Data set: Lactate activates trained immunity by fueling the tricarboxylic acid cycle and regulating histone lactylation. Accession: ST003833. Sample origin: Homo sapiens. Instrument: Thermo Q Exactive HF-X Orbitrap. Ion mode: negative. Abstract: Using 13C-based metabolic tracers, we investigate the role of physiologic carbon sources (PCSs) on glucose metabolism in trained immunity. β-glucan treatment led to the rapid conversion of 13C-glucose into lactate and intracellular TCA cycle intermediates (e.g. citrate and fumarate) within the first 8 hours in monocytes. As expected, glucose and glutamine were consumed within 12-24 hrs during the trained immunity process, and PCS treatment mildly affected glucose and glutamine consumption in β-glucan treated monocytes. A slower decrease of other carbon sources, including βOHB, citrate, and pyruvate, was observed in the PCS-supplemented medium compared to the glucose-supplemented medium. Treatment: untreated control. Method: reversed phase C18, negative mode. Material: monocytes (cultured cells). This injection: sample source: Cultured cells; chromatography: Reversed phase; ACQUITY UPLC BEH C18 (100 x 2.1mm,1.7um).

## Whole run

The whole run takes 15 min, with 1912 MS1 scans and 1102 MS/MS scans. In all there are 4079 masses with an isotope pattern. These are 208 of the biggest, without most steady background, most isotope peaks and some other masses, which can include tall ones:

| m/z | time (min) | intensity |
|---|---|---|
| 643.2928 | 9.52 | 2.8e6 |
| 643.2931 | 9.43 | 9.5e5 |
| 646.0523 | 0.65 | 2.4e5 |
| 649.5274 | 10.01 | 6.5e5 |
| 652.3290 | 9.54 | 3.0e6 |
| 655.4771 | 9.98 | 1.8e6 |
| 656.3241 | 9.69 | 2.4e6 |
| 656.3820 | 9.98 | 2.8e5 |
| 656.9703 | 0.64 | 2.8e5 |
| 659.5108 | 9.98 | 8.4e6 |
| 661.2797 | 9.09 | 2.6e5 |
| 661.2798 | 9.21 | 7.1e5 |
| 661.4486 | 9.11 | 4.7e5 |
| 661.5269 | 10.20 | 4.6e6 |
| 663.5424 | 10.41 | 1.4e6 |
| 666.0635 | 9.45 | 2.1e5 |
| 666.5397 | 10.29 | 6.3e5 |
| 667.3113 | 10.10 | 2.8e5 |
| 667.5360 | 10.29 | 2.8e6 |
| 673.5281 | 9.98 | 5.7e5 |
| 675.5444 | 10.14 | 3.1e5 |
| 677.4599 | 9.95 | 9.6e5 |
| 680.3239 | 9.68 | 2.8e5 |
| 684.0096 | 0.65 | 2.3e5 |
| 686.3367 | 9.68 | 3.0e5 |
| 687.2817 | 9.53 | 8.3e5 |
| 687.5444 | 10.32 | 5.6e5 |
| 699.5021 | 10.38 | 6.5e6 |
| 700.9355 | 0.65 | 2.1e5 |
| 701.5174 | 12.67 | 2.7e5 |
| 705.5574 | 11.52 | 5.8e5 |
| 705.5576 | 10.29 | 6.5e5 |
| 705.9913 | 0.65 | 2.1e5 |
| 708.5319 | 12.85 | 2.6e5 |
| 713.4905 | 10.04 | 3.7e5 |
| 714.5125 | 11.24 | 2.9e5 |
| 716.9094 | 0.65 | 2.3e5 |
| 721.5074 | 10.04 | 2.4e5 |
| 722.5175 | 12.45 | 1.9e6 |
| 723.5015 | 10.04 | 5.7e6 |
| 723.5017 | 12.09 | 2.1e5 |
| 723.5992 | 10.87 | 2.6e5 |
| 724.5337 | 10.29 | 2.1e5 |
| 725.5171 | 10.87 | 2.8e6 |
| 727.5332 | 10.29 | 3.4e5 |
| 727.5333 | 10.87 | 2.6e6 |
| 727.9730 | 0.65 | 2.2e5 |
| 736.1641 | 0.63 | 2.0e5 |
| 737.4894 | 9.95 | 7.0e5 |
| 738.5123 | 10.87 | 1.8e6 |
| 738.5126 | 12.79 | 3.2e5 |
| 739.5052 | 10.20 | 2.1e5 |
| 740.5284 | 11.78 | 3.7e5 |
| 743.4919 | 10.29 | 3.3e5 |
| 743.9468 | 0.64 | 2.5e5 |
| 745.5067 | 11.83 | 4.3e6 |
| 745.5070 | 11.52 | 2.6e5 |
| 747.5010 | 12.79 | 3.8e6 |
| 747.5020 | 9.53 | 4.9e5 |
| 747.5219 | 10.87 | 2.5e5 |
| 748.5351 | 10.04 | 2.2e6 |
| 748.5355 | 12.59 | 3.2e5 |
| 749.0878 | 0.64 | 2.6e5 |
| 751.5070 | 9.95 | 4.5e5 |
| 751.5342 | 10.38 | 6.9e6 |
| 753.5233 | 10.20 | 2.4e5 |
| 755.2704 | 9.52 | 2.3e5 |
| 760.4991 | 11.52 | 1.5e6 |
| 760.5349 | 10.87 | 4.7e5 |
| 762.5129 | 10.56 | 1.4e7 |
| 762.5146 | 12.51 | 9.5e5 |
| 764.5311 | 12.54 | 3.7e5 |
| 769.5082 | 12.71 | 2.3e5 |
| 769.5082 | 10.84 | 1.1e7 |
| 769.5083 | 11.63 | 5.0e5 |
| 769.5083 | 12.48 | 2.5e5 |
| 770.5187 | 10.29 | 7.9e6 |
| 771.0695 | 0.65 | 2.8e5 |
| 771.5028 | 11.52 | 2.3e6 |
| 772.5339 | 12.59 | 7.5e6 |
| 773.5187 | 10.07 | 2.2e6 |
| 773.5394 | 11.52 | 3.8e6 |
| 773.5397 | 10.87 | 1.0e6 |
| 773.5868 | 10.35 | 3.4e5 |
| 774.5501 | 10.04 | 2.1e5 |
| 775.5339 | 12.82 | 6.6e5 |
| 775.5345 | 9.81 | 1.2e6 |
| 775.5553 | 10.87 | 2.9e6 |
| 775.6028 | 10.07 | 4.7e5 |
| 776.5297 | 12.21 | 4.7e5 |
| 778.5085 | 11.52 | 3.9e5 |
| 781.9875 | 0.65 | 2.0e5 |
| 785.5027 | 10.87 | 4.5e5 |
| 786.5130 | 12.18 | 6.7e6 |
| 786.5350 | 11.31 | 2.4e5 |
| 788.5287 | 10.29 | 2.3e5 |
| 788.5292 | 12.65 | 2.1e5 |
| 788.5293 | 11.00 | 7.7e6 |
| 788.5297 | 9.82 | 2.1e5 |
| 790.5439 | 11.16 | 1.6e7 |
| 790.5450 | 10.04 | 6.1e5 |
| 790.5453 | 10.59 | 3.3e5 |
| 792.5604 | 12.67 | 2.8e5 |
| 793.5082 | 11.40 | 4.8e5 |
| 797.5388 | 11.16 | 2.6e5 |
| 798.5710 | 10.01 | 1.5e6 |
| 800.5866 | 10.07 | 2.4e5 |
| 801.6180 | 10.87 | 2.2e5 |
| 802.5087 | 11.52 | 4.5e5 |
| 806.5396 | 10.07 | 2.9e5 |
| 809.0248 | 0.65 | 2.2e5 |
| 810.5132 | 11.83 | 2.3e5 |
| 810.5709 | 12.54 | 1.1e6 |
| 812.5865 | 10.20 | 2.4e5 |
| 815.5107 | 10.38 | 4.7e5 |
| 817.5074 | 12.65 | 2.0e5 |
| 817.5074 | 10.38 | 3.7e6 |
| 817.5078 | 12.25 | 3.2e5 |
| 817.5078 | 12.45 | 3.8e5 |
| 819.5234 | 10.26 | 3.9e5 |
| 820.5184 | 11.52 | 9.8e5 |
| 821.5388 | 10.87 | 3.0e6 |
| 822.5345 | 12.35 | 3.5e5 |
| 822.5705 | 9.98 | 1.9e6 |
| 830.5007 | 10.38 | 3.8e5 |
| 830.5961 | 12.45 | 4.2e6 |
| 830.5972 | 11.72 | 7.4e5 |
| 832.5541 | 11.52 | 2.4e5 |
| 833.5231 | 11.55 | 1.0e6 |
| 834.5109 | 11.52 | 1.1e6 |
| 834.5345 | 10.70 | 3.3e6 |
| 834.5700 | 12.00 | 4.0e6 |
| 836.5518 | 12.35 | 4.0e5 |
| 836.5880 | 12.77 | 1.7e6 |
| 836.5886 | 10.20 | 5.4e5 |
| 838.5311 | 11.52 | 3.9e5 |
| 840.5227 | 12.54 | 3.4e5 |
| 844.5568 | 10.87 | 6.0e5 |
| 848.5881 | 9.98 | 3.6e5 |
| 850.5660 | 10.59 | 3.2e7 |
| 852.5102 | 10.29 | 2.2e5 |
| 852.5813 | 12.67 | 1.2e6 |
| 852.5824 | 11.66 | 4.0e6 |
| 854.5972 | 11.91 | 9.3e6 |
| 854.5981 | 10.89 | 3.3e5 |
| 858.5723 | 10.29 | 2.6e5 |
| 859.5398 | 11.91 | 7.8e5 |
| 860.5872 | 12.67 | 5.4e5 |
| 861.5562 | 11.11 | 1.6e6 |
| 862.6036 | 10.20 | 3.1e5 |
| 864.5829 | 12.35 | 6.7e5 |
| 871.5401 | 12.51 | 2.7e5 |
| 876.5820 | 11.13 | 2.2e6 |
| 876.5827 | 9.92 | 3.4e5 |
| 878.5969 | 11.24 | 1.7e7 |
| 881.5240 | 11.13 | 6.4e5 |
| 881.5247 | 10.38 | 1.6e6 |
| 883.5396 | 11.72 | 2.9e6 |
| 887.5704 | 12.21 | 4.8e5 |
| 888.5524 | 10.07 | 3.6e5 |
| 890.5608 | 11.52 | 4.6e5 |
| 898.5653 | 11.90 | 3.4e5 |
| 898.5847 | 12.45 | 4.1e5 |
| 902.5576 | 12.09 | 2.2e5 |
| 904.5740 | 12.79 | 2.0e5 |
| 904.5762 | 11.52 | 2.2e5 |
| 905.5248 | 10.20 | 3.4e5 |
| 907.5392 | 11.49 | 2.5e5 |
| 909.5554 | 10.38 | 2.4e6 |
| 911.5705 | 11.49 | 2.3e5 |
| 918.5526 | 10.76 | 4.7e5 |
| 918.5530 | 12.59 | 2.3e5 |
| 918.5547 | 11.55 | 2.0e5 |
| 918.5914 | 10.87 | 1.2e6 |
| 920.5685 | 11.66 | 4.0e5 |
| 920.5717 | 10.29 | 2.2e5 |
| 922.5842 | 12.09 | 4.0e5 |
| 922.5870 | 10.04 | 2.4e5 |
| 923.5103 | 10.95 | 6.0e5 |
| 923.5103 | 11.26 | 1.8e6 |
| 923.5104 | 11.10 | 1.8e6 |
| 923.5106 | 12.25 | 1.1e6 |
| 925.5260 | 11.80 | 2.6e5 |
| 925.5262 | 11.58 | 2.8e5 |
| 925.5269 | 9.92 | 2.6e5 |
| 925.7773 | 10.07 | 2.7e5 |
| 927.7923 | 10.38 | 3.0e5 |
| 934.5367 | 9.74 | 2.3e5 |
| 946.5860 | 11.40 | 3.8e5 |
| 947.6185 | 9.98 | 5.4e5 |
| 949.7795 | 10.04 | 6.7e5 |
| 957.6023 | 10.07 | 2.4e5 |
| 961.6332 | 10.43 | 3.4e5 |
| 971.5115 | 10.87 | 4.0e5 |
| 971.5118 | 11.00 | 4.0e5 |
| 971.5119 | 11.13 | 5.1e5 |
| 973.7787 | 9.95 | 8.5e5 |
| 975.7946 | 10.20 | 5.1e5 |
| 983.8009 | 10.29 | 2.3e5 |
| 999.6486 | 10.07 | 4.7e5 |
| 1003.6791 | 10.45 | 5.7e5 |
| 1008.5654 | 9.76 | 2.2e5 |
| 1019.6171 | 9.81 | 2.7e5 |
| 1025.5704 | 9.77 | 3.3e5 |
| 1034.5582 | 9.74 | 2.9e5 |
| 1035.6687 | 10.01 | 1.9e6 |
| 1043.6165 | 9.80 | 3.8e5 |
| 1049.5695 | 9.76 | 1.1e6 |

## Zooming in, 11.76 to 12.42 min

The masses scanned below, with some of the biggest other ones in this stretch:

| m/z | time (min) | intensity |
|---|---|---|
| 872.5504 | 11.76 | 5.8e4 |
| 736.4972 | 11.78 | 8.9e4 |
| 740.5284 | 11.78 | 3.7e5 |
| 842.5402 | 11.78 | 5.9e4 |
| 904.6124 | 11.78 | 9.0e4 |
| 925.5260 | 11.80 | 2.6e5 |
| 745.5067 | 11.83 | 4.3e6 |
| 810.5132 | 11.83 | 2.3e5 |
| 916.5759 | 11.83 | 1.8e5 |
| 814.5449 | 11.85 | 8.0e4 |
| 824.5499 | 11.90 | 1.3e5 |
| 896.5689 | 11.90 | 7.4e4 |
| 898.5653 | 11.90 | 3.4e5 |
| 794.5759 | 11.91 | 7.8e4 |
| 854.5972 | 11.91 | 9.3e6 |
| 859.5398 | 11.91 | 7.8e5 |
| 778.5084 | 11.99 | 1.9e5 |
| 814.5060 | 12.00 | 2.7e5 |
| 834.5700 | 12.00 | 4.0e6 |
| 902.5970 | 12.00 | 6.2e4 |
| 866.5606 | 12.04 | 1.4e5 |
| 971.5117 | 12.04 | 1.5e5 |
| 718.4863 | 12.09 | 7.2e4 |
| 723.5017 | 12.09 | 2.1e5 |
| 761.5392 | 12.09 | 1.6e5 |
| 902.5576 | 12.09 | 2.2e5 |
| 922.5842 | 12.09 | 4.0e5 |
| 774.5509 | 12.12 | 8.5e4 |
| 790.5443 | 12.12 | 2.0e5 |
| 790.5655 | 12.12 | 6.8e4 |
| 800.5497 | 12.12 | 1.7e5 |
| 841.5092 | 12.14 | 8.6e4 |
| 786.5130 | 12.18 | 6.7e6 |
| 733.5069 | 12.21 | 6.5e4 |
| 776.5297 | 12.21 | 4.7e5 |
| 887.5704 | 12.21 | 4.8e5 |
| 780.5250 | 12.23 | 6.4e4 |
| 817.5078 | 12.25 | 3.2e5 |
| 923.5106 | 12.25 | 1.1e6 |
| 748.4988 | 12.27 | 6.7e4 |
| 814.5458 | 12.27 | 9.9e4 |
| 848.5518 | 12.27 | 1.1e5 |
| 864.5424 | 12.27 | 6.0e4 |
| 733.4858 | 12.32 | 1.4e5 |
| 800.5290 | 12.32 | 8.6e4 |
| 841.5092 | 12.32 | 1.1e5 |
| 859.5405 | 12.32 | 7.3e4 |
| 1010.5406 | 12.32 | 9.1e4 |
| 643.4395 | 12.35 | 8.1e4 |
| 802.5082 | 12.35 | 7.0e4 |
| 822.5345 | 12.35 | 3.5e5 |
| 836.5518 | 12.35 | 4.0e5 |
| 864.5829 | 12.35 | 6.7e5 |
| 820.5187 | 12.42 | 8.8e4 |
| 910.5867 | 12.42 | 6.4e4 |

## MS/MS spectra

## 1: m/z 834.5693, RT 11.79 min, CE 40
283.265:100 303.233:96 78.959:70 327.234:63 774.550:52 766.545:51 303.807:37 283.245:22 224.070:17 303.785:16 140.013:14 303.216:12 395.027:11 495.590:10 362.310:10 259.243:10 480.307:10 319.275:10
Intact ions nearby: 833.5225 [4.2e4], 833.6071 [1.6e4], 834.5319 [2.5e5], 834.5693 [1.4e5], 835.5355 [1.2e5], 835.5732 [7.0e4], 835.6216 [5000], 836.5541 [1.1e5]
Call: Likely the lipid PC O-38:7 (C46H80NO7P, [M+HCOO]-). This scan alone may not settle the call. The spectrum may be mixed.
Peak formulas, by exact mass: m/z 327.234 C22H31O2-; m/z 303.233 C20H31O2-; m/z 283.265 C18H35O2-; m/z 259.243 C19H31-; m/z 224.070 C7H15NO5P-; m/z 140.013 C2H7NO4P-; m/z 78.959 O3P-

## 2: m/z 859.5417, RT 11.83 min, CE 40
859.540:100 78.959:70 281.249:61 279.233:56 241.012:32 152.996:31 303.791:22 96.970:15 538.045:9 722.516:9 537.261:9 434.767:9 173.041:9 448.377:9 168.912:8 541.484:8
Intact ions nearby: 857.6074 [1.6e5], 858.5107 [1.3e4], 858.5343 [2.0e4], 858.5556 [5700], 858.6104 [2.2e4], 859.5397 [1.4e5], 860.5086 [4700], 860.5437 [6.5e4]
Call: Level 3: PI 18:1_18:2 | C45H81O13P | [M-H]-.
Peak formulas, by exact mass: m/z 859.540 C45H80O13P- (precursor); m/z 541.484 C33H65O5-; m/z 281.249 C18H33O2-; m/z 279.233 C18H31O2-; m/z 241.012 C6H10O8P-; m/z 152.996 C3H6O5P-; m/z 96.970 H2O4P-; m/z 78.959 O3P-

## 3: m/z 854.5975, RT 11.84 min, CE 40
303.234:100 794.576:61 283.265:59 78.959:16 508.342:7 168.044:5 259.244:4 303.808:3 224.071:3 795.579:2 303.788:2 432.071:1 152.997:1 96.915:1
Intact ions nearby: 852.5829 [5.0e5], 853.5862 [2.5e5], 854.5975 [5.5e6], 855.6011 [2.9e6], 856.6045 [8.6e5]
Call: Fragments are those of a phosphatidylcholine. Mass fits PC 18:0_20:4, C46H84NO8P, as [M+HCOO]-. Chain lengths come from the fragments; sn-positions and double-bond positions are open.
Peak formulas, by exact mass: m/z 508.342 C25H51NO7P-; m/z 303.234 C20H31O2-; m/z 283.265 C18H35O2-; m/z 259.244 C19H31-; m/z 168.044 C4H11NO4P-; m/z 78.959 O3P-

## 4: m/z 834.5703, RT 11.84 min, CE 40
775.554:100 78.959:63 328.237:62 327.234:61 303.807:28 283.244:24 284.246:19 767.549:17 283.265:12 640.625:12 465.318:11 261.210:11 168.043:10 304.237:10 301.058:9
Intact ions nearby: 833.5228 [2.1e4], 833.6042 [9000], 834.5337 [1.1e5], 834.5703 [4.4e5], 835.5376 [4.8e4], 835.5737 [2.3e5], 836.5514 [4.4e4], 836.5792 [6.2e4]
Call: Tentative composition C47H81NO9P-.
Peak formulas, by exact mass: m/z 775.554 C45H78NO7P-•; m/z 327.234 C22H31O2-; m/z 283.265 C18H35O2-; m/z 283.244 C21H31-; m/z 261.210 C17H27NO-•; m/z 168.043 C4H11NO4P-; m/z 78.959 O3P-

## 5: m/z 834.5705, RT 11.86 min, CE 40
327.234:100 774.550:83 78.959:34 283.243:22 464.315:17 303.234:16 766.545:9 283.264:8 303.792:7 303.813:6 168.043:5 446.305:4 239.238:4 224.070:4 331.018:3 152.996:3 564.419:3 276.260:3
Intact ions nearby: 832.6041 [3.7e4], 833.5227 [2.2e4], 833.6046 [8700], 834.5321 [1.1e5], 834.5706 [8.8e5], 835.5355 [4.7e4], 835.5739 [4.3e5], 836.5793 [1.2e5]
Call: Likely the lipid PC O-38:7 (C46H80NO7P, [M+HCOO]-).
Peak formulas, by exact mass: m/z 464.315 C23H47NO6P-; m/z 327.234 C22H31O2-; m/z 303.234 C20H31O2-; m/z 283.264 C18H35O2-; m/z 283.243 C21H31-; m/z 239.238 C16H31O-; m/z 168.043 C4H11NO4P-; m/z 78.959 O3P-

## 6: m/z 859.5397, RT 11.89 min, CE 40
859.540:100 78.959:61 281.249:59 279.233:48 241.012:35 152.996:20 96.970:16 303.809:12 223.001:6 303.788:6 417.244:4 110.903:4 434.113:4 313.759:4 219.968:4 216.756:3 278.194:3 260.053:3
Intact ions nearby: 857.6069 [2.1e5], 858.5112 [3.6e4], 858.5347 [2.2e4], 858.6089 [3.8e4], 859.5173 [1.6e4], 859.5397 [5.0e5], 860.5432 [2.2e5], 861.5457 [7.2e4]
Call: [M-H]- of PI 18:1_18:2, C45H81O13P (rule-based lipid annotation).
Peak formulas, by exact mass: m/z 859.540 C45H80O13P- (precursor); m/z 281.249 C18H33O2-; m/z 279.233 C18H31O2-; m/z 241.012 C6H10O8P-; m/z 223.001 C6H8O7P-; m/z 152.996 C3H6O5P-; m/z 96.970 H2O4P-; m/z 78.959 O3P-

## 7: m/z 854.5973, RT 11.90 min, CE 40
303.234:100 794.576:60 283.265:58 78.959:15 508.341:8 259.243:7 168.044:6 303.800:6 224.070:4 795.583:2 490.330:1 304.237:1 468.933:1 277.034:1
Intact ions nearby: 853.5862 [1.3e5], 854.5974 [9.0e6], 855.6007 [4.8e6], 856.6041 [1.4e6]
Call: Lipid: PC 18:0_20:4 (C46H84NO8P, [M+HCOO]-).
Peak formulas, by exact mass: m/z 794.576 C45H81NO8P- (loss of C2H4O2); m/z 508.341 C25H51NO7P-; m/z 303.234 C20H31O2-; m/z 283.265 C18H35O2-; m/z 259.243 C19H31-; m/z 224.070 C7H15NO5P-; m/z 168.044 C4H11NO4P-; m/z 78.959 O3P-

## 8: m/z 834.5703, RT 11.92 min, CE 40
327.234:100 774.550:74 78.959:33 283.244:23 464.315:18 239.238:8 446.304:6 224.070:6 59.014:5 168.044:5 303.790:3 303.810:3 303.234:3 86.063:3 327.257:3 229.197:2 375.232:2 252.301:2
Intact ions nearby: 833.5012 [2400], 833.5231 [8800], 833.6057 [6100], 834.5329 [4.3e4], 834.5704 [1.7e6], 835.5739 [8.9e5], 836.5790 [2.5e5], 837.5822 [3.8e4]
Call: Likely the lipid PC O-38:7 (C46H80NO7P, [M+HCOO]-).
Peak formulas, by exact mass: m/z 464.315 C23H47NO6P-; m/z 446.304 C23H45NO5P-; m/z 327.234 C22H31O2-; m/z 283.244 C21H31-; m/z 239.238 C16H31O-; m/z 224.070 C7H15NO5P-; m/z 168.044 C4H11NO4P-; m/z 78.959 O3P-; m/z 59.014 C2H3O2-

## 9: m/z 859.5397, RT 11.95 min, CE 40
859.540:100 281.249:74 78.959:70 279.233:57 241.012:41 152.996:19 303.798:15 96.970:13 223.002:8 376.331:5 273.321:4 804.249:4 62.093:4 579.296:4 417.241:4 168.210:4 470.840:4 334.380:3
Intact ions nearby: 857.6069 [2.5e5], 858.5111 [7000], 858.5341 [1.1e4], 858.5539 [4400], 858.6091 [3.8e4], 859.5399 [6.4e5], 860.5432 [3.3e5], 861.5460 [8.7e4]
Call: Lipid: PI 18:1_18:2 (C45H81O13P, [M-H]-).
Peak formulas, by exact mass: m/z 859.540 C45H80O13P- (precursor); m/z 579.296 C27H48O11P-; m/z 417.241 C21H38O6P-; m/z 281.249 C18H33O2-; m/z 279.233 C18H31O2-; m/z 241.012 C6H10O8P-; m/z 223.002 C6H8O7P-; m/z 152.996 C3H6O5P-; m/z 96.970 H2O4P-; m/z 78.959 O3P-

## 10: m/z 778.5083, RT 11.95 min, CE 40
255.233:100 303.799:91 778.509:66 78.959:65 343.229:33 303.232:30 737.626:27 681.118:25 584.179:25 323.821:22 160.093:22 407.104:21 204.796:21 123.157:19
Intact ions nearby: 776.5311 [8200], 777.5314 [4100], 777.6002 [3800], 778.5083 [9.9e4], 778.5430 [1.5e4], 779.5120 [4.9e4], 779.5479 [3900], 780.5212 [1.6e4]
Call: Ion C43H73NO9P-, likely [M-H]- of C43H74NO9P; structure open.

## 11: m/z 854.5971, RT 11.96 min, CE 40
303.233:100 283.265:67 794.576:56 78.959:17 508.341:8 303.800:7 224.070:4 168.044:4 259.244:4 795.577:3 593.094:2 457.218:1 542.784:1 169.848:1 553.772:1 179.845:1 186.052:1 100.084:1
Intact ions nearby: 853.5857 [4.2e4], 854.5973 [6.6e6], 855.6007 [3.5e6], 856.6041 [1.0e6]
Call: Fragments are those of a phosphatidylcholine. Mass fits PC 18:0_20:4, C46H84NO8P, as [M+HCOO]-. Chain lengths come from the fragments; sn-positions and double-bond positions are open.
Peak formulas, by exact mass: m/z 508.341 C25H51NO7P-; m/z 303.233 C20H31O2-; m/z 283.265 C18H35O2-; m/z 224.070 C7H15NO5P-; m/z 168.044 C4H11NO4P-; m/z 78.959 O3P-

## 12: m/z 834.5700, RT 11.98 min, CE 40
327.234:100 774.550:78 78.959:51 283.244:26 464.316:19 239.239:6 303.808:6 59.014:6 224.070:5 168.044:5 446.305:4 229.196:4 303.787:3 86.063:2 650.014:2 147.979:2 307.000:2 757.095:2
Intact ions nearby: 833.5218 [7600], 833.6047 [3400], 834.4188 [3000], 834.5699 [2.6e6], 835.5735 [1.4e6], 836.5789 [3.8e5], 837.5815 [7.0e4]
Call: Likely the lipid PC O-38:7 (C46H80NO7P, [M+HCOO]-).
Peak formulas, by exact mass: m/z 327.234 C22H31O2-; m/z 283.244 C21H31-; m/z 239.239 C16H31O-; m/z 224.070 C7H15NO5P-; m/z 168.044 C4H11NO4P-; m/z 78.959 O3P-; m/z 59.014 C2H3O2-

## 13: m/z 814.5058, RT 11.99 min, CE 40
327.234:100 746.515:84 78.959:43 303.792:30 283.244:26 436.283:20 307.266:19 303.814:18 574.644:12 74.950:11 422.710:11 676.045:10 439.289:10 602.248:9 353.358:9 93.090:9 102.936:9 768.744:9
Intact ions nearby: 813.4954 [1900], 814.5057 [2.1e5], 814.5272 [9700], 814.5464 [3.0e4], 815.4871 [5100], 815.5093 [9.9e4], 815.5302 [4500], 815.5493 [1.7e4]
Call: Tentative composition C46H73NO9P-. This scan alone may not settle the call.
Peak formulas, by exact mass: m/z 436.283 C21H43NO6P-; m/z 327.234 C22H31O2-; m/z 307.266 C20H35O2-; m/z 283.244 C21H31-; m/z 78.959 O3P-

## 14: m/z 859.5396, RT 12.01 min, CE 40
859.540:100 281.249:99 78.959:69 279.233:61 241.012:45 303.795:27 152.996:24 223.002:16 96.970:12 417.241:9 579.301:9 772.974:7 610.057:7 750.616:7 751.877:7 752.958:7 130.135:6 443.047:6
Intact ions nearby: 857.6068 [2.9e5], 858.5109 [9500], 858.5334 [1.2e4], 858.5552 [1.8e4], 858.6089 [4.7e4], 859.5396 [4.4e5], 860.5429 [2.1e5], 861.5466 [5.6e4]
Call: Level 3: PI 18:1_18:2 | C45H81O13P | [M-H]-.
Peak formulas, by exact mass: m/z 859.540 C45H80O13P- (precursor); m/z 417.241 C21H38O6P-; m/z 281.249 C18H33O2-; m/z 279.233 C18H31O2-; m/z 241.012 C6H10O8P-; m/z 223.002 C6H8O7P-; m/z 152.996 C3H6O5P-; m/z 96.970 H2O4P-; m/z 78.959 O3P-

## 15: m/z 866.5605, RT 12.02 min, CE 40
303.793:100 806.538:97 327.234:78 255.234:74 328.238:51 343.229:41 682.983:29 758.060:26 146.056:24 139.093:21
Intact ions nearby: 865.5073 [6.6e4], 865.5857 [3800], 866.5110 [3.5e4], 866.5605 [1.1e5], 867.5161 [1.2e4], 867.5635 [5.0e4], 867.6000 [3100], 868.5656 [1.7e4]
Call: Tentative composition C47H81NO11P-. Class: Glycerophospholipids.
Peak formulas, by exact mass: m/z 806.538 C45H77NO9P- (loss of C2H4O2); m/z 343.229 C22H31O3-; m/z 327.234 C22H31O2-; m/z 255.234 C16H31O2-

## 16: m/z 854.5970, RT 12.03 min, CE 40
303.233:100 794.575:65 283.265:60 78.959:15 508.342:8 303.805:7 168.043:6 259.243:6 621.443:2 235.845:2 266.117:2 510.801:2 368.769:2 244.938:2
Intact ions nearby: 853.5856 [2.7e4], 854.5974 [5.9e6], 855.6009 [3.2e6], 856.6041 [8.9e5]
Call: [M+HCOO]- of PC 18:0_20:4, C46H84NO8P (rule-based lipid annotation). Chain lengths come from the fragments; sn-positions and double-bond positions are open.
Peak formulas, by exact mass: m/z 794.575 C45H81NO8P- (loss of C2H4O2); m/z 508.342 C25H51NO7P-; m/z 303.233 C20H31O2-; m/z 283.265 C18H35O2-; m/z 259.243 C19H31-; m/z 168.043 C4H11NO4P-; m/z 78.959 O3P-

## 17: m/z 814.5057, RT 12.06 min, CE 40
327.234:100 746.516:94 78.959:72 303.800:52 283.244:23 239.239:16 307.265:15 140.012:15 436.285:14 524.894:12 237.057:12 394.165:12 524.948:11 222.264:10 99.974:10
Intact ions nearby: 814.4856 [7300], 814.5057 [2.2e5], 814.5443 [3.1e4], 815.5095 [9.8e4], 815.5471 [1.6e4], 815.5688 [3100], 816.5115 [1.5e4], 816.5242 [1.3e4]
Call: Tentative composition C46H73NO9P-. This scan alone may not settle the call.
Peak formulas, by exact mass: m/z 327.234 C22H31O2-; m/z 307.265 C20H35O2-; m/z 283.244 C21H31-; m/z 239.239 C16H31O-; m/z 237.057 C15H9O3-; m/z 140.012 C2H7NO4P-; m/z 78.959 O3P-

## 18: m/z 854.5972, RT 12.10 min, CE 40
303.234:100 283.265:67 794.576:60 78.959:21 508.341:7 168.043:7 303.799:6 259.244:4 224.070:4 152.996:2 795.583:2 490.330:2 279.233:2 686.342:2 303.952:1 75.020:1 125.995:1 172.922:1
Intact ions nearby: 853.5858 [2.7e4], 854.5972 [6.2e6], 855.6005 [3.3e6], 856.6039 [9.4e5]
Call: Level 3: PC 18:0_20:4 | C46H84NO8P | [M+HCOO]-.
Peak formulas, by exact mass: m/z 794.576 C45H81NO8P- (loss of C2H4O2); m/z 508.341 C25H51NO7P-; m/z 303.234 C20H31O2-; m/z 283.265 C18H35O2-; m/z 168.043 C4H11NO4P-; m/z 78.959 O3P-

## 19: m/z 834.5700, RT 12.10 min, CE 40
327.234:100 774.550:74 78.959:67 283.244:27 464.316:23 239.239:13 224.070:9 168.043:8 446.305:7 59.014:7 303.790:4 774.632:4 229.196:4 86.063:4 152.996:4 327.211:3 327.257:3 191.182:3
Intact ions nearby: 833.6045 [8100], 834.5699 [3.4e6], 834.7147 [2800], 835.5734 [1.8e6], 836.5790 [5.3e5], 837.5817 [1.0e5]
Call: Likely the lipid PC O-38:7 (C46H80NO7P, [M+HCOO]-).
Peak formulas, by exact mass: m/z 327.234 C22H31O2-; m/z 283.244 C21H31-; m/z 239.239 C16H31O-; m/z 229.196 C17H25-; m/z 224.070 C7H15NO5P-; m/z 168.043 C4H11NO4P-; m/z 78.959 O3P-; m/z 59.014 C2H3O2-

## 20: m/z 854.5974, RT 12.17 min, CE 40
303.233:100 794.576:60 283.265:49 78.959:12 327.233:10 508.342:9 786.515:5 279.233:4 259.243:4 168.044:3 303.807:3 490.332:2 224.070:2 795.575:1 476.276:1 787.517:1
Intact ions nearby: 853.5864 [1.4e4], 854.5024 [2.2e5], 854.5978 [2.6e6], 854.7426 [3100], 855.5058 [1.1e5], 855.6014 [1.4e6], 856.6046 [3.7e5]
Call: phosphatidylcholine; PC 18:0_20:4; C46H84NO8P; [M+HCOO]-.
Peak formulas, by exact mass: m/z 508.342 C25H51NO7P-; m/z 327.233 C22H31O2-; m/z 303.233 C20H31O2-; m/z 283.265 C18H35O2-; m/z 279.233 C18H31O2-; m/z 78.959 O3P-

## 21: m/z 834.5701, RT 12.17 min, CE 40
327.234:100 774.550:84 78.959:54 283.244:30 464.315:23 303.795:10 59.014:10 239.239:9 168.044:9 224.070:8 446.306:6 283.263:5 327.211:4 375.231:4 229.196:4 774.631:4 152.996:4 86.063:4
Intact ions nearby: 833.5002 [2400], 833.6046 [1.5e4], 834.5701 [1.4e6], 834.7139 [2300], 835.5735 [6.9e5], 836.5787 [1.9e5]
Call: Likely the lipid PC O-38:7 (C46H80NO7P, [M+HCOO]-).
Peak formulas, by exact mass: m/z 464.315 C23H47NO6P-; m/z 375.231 C19H36O5P-; m/z 327.234 C22H31O2-; m/z 283.263 C18H35O2-; m/z 283.244 C21H31-; m/z 239.239 C16H31O-; m/z 224.070 C7H15NO5P-; m/z 168.044 C4H11NO4P-; m/z 78.959 O3P-; m/z 59.014 C2H3O2-

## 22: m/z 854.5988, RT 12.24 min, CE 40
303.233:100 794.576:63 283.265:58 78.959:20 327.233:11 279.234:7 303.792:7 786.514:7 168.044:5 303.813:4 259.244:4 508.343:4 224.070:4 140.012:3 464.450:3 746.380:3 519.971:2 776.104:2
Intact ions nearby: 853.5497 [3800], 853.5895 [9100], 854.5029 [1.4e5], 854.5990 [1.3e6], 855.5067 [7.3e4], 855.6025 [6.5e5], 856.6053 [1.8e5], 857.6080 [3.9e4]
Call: The fragments point to phosphatidylcholine: PC 18:0_20:4, C46H84NO8P, [M+HCOO]-.
Peak formulas, by exact mass: m/z 508.343 C25H51NO7P-; m/z 303.233 C20H31O2-; m/z 283.265 C18H35O2-; m/z 279.234 C18H31O2-; m/z 259.244 C19H31-; m/z 168.044 C4H11NO4P-; m/z 78.959 O3P-

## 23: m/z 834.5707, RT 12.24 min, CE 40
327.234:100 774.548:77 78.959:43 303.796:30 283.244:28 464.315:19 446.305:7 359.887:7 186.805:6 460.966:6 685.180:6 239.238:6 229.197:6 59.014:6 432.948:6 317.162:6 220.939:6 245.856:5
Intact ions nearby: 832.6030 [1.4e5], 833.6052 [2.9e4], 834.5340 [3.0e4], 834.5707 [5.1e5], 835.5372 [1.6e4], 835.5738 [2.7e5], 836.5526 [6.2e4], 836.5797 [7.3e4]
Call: Likely the lipid PC O-38:7 (C46H80NO7P, [M+HCOO]-).
Peak formulas, by exact mass: m/z 774.548 C45H77NO7P- (loss of C2H4O2); m/z 464.315 C23H47NO6P-; m/z 446.305 C23H45NO5P-; m/z 327.234 C22H31O2-; m/z 283.244 C21H31-; m/z 239.238 C16H31O-; m/z 229.197 C17H25-; m/z 78.959 O3P-; m/z 59.014 C2H3O2-

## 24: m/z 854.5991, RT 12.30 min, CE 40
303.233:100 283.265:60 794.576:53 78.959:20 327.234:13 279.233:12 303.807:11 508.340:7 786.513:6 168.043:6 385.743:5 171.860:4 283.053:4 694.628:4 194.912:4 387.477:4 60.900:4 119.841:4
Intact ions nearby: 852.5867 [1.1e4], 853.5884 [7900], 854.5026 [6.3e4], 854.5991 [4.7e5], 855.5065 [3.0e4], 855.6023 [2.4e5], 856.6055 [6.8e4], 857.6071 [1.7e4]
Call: phosphatidylcholine; PC 18:0_20:4; C46H84NO8P; [M+HCOO]-.
Peak formulas, by exact mass: m/z 508.340 C25H51NO7P-; m/z 327.234 C22H31O2-; m/z 303.233 C20H31O2-; m/z 283.265 C18H35O2-; m/z 283.053 C16H12O3P-; m/z 279.233 C18H31O2-; m/z 168.043 C4H11NO4P-; m/z 78.959 O3P-

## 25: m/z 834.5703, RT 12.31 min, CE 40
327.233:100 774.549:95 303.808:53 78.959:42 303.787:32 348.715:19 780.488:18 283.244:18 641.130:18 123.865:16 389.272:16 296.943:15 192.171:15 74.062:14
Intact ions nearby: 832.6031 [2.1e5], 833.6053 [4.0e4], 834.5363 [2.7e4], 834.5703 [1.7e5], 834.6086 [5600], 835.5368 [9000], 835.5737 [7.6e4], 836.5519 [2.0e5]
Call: Tentative composition C47H81NO9P-. Class: Glycerophospholipids.
Peak formulas, by exact mass: m/z 774.549 C45H77NO7P- (loss of C2H4O2); m/z 389.272 C24H37O4-; m/z 327.233 C22H31O2-; m/z 283.244 C21H31-; m/z 78.959 O3P-; m/z 74.062 C3H8NO-

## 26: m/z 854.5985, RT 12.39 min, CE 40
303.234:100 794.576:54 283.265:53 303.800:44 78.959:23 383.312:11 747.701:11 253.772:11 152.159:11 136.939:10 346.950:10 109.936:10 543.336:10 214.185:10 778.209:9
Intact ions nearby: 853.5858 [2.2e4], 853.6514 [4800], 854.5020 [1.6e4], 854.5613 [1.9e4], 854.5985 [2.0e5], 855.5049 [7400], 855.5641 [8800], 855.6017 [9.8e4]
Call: Lipid: PC 18:0_20:4 (C46H84NO8P, [M+HCOO]-).
Peak formulas, by exact mass: m/z 543.336 C28H50NO7P-•; m/z 303.234 C20H31O2-; m/z 283.265 C18H35O2-; m/z 78.959 O3P-

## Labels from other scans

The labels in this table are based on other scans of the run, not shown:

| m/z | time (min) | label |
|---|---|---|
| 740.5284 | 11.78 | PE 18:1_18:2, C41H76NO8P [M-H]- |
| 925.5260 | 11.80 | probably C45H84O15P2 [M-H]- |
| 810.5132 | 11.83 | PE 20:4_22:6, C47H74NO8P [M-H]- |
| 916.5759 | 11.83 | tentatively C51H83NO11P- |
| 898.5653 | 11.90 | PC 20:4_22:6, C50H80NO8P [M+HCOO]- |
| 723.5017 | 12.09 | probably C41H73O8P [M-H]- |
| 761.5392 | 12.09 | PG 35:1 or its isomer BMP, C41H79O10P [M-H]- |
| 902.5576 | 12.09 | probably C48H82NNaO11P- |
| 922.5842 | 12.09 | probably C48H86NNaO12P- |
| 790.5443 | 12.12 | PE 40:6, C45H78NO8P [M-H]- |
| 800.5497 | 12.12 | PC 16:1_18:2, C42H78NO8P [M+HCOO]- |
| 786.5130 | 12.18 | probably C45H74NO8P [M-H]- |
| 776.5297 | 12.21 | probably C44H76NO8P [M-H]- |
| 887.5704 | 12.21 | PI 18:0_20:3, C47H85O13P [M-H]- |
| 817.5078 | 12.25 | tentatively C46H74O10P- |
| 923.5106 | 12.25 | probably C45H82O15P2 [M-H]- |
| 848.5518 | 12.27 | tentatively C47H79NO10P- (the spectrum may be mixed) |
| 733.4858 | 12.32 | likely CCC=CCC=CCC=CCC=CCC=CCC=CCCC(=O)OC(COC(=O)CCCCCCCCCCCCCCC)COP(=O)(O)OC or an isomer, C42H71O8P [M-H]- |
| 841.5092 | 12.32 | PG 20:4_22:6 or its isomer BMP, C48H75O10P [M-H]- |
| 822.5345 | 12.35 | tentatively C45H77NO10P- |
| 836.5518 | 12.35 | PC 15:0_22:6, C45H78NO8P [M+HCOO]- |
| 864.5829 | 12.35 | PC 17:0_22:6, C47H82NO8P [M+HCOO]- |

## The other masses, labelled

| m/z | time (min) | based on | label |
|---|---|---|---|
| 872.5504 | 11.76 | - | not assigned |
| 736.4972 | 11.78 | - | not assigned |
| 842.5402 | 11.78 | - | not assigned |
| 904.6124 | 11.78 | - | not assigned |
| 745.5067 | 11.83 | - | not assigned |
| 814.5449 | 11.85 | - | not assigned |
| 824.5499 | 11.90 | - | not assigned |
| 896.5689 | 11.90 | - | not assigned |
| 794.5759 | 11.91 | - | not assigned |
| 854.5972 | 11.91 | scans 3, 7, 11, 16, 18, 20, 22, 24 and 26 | PC 18:0_20:4, C46H84NO8P [M+HCOO]- |
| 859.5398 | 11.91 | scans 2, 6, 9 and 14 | PI 18:1_18:2, C45H81O13P [M-H]- |
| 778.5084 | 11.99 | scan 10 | probably C43H74NO9P [M-H]- |
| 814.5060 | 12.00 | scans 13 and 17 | tentatively C46H73NO9P- |
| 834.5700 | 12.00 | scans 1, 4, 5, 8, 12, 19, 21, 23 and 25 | likely PC O-38:7, C46H80NO7P [M+HCOO]- (the spectrum may be mixed) |
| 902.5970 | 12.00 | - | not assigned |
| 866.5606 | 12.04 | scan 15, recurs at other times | tentatively C47H81NO11P- (perhaps background, or a peak's tail) |
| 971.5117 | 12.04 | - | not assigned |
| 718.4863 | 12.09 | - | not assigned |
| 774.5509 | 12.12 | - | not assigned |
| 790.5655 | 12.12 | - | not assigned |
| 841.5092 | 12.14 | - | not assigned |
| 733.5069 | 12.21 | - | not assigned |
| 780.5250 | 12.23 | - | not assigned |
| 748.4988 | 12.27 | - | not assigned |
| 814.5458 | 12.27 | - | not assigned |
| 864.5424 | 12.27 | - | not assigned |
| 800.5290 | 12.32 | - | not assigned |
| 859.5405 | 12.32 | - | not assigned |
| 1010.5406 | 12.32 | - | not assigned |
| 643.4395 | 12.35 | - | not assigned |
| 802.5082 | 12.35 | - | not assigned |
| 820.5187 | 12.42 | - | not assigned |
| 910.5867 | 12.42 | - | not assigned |